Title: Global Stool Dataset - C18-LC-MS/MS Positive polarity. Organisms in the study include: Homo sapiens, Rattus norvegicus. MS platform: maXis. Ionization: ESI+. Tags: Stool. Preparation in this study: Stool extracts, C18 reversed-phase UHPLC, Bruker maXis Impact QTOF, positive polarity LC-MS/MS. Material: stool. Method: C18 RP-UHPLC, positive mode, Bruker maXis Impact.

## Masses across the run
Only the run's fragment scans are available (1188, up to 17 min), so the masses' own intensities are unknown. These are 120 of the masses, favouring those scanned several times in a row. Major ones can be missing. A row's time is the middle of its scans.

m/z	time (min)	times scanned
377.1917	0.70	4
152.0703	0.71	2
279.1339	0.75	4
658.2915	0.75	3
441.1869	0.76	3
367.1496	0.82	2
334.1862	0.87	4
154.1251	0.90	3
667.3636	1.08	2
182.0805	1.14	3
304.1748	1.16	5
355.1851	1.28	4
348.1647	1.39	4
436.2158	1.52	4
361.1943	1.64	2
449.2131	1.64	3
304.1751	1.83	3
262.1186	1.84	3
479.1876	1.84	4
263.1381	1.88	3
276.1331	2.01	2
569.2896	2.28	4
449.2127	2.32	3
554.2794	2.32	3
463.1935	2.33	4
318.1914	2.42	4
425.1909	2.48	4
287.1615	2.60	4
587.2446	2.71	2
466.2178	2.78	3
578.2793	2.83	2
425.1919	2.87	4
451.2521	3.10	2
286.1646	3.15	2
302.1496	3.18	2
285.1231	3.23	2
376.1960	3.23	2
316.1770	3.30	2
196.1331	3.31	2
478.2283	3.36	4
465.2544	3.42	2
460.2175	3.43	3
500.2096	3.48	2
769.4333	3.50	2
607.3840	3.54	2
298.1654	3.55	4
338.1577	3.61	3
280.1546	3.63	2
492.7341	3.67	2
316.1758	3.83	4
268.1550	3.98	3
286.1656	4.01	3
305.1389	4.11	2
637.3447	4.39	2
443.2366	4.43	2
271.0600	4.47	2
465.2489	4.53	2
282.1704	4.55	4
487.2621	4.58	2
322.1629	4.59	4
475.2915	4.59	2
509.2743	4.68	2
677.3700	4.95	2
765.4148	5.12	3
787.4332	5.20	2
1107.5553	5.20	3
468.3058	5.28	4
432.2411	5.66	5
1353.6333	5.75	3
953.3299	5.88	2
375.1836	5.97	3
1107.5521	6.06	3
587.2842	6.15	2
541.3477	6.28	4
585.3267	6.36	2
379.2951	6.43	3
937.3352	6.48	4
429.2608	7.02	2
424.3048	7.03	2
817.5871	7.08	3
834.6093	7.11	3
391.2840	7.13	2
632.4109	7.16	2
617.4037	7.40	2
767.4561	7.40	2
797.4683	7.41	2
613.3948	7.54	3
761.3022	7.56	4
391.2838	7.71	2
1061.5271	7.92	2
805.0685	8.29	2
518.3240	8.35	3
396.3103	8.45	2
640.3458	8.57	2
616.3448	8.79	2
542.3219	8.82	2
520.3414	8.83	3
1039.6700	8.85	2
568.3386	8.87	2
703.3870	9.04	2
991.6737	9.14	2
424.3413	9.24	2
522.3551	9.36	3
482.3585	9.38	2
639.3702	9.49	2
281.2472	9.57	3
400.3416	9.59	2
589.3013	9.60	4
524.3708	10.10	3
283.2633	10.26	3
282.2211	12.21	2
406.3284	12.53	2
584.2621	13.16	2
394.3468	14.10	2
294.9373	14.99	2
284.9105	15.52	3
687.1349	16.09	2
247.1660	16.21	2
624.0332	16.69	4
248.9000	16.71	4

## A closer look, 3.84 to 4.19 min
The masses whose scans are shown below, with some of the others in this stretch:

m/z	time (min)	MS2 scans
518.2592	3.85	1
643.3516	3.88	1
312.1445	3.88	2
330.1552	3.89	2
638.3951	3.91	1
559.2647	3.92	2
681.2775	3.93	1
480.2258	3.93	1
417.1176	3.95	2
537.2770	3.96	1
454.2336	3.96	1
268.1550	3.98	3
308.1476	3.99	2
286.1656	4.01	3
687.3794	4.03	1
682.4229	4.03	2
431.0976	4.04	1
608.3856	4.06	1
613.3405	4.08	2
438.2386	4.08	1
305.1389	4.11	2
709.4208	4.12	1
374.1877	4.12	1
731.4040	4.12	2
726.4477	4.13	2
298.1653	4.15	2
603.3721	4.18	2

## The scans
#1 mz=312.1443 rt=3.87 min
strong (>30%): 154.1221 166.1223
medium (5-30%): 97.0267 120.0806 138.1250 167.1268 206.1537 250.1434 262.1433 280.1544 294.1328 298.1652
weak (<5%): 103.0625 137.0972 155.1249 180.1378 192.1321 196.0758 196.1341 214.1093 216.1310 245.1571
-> Best ion formula, uncertain: C15H22NO6+. Estimated probability 0.55.
Fragment ions: 120.0806: C8H10N+; 154.1221: C9H16NO+; 166.1223: C10H16NO+; 180.1378: C11H18NO+; 206.1537: C13H20NO+; 250.1434: C14H20NO3+; 294.1328: C15H20NO5+

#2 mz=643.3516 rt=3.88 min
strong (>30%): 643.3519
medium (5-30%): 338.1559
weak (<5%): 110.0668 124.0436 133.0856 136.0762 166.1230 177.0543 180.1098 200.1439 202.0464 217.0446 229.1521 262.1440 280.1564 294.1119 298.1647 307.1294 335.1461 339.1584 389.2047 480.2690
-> Best ion formula, uncertain: C27H56NaO15+. Another ion of the same compound would help confirm this.

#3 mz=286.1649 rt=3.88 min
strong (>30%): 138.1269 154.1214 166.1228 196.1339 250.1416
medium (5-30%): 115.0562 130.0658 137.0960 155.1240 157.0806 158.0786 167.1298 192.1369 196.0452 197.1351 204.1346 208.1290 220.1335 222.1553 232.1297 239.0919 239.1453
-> Likely formula C14H23NO5 ([M+H]+, ion C14H24NO5+). Estimated probability 0.90.
Fragment ions: 137.0960: C9H13O+; 138.1269: C9H16N+; 154.1214: C9H16NO+; 166.1228: C10H16NO+; 192.1369: C12H18NO+; 220.1335: C13H18NO2+
Ranked candidates: O=C1CC2(CCCCC2)CN1C1OC(CO)C(O)C1O as [M+H]+ (in silico), p=12%; CC(C)CC1CC(=O)N(CC2(O)OCC(O)C(O)C2O)C1 as [M+H-H2O]+, p=3%; not listed, p=85%

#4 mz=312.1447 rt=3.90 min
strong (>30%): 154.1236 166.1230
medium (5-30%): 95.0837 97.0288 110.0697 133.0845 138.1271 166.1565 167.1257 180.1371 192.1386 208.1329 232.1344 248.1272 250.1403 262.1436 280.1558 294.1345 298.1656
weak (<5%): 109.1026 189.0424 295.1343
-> Best ion formula, uncertain: C15H22NO6+. Another ion of the same compound would help confirm this. Estimated probability 0.80.
Fragment ions: 97.0288: C5H5O2+; 138.1271: C9H16N+; 166.1230: C10H16NO+; 180.1371: C11H18NO+; 192.1386: C12H18NO+; 208.1329: C12H18NO2+; 248.1272: C14H18NO3+

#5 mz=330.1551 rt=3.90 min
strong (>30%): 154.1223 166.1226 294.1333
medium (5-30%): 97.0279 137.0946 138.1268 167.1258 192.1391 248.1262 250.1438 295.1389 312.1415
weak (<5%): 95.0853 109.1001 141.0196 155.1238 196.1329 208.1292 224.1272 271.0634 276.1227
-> Ion formula C15H24NO7+; adduct and structure open. Estimated probability 0.98.
Fragment ions: 97.0279: C5H5O2+; 138.1268: C9H16N+; 154.1223: C9H16NO+; 166.1226: C10H16NO+; 196.1329: C11H18NO2+; 248.1262: C14H18NO3+; 250.1438: C14H20NO3+; 276.1227: C15H18NO4+; 294.1333: C15H20NO5+

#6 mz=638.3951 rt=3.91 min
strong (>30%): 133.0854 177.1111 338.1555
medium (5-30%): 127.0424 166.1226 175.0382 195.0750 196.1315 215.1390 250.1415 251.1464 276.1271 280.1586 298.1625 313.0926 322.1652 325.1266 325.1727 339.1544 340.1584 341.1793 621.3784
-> Likely formula C27H56O15 ([M+NH4]+, ion C27H60NO15+). This scan alone may not settle the call. Estimated probability 0.80.
Fragment ions: 133.0854: C6H13O3+; 166.1226: C10H16NO+; 175.0382: C10H7O3+; 177.1111: C8H17O4+; 298.1625: C15H24NO5+; 313.0926: C14H17O8+; 322.1652: C17H24NO5+; 325.1266: C16H21O7+; 341.1793: C14H29O9+
Ranked candidates for C27H56O15 [M+NH4]+: OCCOCCOCCOCCOCCOCCOCC(O)COCCOCCOCCOCCOCCOCCO (in silico), p=12%; not listed, p=88%

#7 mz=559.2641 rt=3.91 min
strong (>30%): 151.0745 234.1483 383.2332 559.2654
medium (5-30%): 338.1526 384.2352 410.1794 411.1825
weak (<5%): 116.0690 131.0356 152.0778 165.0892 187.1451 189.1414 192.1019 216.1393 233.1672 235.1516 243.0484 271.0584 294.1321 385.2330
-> Likely formula C29H38N2O9 ([M+H]+, ion C29H39N2O9+). Estimated probability 0.78.
Fragment ions: 151.0745: C9H11O2+; 234.1483: C14H20NO2+; 383.2332: C23H31N2O3+; 410.1794: C20H28NO8+; 559.2654: C29H39N2O9+ (precursor)
Ranked candidates for C29H38N2O9 [M+H]+: CCC(=O)N(c1ccccc1)C1CCN(CCc2ccc(OC)cc2OC2OC(C(=O)O)C(O)C(O)C2O)CC1 (in silico), p=13%; CCC(=O)N(c1ccccc1)C1CCN(CCc2ccc(OC3OC(C(=O)O)C(O)C(O)C3O)c(OC)c2)CC1 (in silico), p=3%; not listed, p=84%

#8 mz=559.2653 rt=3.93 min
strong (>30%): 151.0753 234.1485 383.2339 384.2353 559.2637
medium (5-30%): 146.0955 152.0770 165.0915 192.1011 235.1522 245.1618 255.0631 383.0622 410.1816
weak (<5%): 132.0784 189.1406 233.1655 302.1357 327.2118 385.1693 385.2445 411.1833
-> Likely formula C29H38N2O9 ([M+H]+, ion C29H39N2O9+). Estimated probability 0.78.
Fragment ions: 146.0955: C10H12N+; 151.0753: C9H11O2+; 165.0915: C10H13O2+; 192.1011: C11H14NO2+; 233.1655: C14H21N2O+; 234.1485: C14H20NO2+; 255.0631: C15H11O4+; 327.2118: C13H31N2O7+; 383.2339: C23H31N2O3+; 410.1816: C20H28NO8+; 559.2637: C29H39N2O9+ (precursor)
Ranked candidates for C29H38N2O9 [M+H]+: CCC(=O)N(c1ccccc1)C1CCN(CCc2ccc(OC)cc2OC2OC(C(=O)O)C(O)C(O)C2O)CC1 (in silico), p=13%; CCC(=O)N(c1ccccc1)C1CCN(CCc2ccc(OC3OC(C(=O)O)C(O)C(O)C3O)c(OC)c2)CC1 (in silico), p=3%; not listed, p=84%

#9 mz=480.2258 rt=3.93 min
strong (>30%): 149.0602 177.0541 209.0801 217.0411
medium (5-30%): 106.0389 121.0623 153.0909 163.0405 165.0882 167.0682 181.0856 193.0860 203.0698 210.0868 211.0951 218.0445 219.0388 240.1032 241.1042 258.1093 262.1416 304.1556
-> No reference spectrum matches. No formula scored well. By mass alone: 106.0389 C5H4N3+.

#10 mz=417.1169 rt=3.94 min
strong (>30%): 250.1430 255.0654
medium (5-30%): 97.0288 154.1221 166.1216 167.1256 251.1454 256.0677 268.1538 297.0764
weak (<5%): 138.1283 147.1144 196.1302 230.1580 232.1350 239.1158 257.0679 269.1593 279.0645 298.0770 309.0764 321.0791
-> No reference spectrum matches. No formula scored well. Precursor loses C6H10O5 to 255.0654. By mass alone: 97.0288 C5H5O2+.

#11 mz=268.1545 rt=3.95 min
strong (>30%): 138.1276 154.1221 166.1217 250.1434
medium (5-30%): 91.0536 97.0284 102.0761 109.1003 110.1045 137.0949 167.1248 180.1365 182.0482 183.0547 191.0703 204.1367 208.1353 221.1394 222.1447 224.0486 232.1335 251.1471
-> Appears at about the same time as scan 3, and the two masses fit one molecule, C14H23NO5, as [M+H]+ there and [M+H-H2O]+ here. So this ion is probably C14H22NO4+.
Fragment ions: 91.0536: C7H7+; 97.0284: C5H5O2+; 109.1003: C8H13+; 137.0949: C9H13O+; 138.1276: C9H16N+; 154.1221: C9H16NO+; 166.1217: C10H16NO+; 191.0703: C11H11O3+; 204.1367: C13H18NO+; 232.1335: C14H18NO2+; 250.1434: C14H20NO3+

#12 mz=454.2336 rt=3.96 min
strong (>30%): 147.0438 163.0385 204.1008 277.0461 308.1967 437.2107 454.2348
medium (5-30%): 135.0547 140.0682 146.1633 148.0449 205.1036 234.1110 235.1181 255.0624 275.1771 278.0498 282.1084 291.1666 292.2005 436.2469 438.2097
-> Likely formula C25H31N3O5 ([M+H]+, ion C25H32N3O5+). Estimated probability 0.79.
Fragment ions: 135.0547: C7H7N2O+; 147.0438: C9H7O2+; 163.0385: C9H7O3+; 204.1008: C12H14NO2+; 234.1110: C13H16NO3+; 255.0624: C13H9N3O3+•; 282.1084: C12H16N3O5+; 292.2005: C16H26N3O2+; 308.1967: C16H26N3O3+; 454.2348: C25H32N3O5+ (precursor)

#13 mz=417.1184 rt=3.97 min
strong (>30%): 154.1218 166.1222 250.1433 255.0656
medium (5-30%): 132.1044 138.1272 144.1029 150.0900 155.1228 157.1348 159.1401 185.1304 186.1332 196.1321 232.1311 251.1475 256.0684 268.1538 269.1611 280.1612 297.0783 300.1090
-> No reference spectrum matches. No formula scored well. Precursor loses C6H10O5 to 255.0656. By mass alone: 138.1272 C9H16N+.

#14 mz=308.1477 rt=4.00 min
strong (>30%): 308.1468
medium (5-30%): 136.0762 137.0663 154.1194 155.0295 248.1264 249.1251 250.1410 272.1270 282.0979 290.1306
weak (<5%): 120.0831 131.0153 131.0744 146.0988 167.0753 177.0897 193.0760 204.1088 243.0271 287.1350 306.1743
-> Comes out with scan 3, and together they fit one molecule, C14H23NO5, as [M+H]+ there and [M+Na]+ here. Going by this scan only: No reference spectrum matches. No formula scored well. Precursor loses 2 H2O to 272.1270, C2H4O2 to 248.1264. By mass alone: 136.0762 C8H10NO+.

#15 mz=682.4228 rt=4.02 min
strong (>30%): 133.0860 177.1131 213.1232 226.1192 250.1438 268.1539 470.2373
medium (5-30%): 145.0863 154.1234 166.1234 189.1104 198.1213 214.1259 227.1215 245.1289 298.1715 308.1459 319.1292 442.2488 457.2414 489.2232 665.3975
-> Best ion formula, uncertain: C29H64NO16+. This scan alone may not settle the call.

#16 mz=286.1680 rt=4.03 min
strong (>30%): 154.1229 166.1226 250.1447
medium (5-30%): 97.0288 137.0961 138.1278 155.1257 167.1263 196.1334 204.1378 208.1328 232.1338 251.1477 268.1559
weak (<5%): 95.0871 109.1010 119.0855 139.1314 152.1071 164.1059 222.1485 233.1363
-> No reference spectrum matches. No formula scored well. By mass alone: 166.1226 C10H16NO+, 154.1229 C9H16NO+, 138.1278 C9H16N+, 137.0961 C9H13O+.

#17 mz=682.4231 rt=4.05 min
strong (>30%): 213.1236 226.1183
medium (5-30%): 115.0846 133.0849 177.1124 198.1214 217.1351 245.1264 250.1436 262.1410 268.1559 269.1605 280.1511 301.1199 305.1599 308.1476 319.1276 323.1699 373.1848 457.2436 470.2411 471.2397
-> Best ion formula, uncertain: C29H64NO16+. This scan alone may not settle the call.

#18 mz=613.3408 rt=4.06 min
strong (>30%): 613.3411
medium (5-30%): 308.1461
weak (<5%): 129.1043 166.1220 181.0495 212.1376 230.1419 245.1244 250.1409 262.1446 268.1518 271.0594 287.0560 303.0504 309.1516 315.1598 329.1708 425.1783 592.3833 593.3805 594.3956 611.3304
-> Best ion formula, uncertain: C26H54NaO14+. Another ion of the same compound would help confirm this.

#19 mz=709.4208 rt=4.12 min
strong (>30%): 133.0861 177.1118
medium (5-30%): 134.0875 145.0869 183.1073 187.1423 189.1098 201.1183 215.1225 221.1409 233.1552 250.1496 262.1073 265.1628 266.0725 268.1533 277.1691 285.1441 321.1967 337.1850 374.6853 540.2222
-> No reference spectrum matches. No formula scored well. By mass alone: 133.0861 C6H13O3+.

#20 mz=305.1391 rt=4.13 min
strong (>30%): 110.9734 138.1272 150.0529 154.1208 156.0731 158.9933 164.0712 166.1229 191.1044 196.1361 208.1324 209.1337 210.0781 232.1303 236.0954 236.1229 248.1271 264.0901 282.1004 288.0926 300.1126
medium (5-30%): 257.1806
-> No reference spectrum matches. No formula scored well. By mass alone: 166.1229 C10H16NO+, 138.1272 C9H16N+.

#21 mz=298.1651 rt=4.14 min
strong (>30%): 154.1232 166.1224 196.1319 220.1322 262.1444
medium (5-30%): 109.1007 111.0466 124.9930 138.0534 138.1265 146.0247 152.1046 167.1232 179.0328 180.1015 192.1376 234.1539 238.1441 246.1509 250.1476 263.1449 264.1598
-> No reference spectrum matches. No formula scored well. Precursor loses 2 H2O to 262.1444, C2H4O2 to 238.1441, C5H8O4 to 166.1224. By mass alone: 166.1224 C10H16NO+, 138.1265 C9H16N+, 109.1007 C8H13+.

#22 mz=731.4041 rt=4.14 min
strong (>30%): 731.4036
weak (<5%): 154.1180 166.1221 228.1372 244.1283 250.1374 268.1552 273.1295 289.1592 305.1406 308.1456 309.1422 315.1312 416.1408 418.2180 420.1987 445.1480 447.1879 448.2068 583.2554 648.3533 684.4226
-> Best ion formula, uncertain: C31H64NaO17+. Another ion of the same compound would help confirm this.

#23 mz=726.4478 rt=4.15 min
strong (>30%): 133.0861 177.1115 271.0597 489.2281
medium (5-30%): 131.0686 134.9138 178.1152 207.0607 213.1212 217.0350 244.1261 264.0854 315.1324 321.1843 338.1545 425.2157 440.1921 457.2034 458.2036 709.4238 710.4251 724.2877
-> Best ion formula, uncertain: C31H68NO17+. This scan alone may not settle the call.

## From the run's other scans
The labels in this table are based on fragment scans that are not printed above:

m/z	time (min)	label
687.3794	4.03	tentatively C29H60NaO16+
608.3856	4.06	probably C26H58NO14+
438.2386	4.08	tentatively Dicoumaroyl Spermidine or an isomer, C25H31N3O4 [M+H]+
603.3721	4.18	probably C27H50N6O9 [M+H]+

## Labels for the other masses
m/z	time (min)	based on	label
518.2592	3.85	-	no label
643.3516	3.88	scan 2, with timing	probably [M+Na]+ of the molecule that gives 638.3951 (C27H56O15), in a PEG-type series, so probably a contaminant
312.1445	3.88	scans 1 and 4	tentatively C15H22NO6+
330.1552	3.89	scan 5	C15H24NO7+
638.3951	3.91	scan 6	probably C27H56O15 [M+NH4]+, in a PEG-type series, so probably a contaminant
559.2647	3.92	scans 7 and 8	probably C29H38N2O9 [M+H]+
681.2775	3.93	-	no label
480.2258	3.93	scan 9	no label
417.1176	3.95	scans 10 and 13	no label
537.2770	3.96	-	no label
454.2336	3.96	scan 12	probably C25H31N3O5 [M+H]+
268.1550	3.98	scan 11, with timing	probably [M+H-H2O]+ of the molecule that gives 286.1656 (C14H23NO5)
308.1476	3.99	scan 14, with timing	probably [M+Na]+ of the molecule that gives 286.1656 (C14H23NO5)
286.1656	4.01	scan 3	probably C14H23NO5 [M+H]+
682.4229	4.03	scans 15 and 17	tentatively C29H64NO16+, in a PEG-type series, so probably a contaminant
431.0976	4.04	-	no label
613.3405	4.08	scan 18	tentatively C26H54NaO14+
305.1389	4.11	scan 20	no label
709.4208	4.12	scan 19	no label
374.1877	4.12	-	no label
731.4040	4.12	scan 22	tentatively C31H64NaO17+
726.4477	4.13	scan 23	tentatively C31H68NO17+, in a PEG-type series, so probably a contaminant
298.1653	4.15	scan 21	no label

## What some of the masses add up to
- At 3.91 min, 2 masses probably come from one molecule, C27H56O15, in a PEG-type series, so probably a contaminant: 638.3951 [M+NH4]+ and 643.3516 [M+Na]+.
- At 4.01 min, 3 masses probably come from one molecule, C14H23NO5: 286.1656 [M+H]+, 308.1476 [M+Na]+ and 268.1550 [M+H-H2O]+.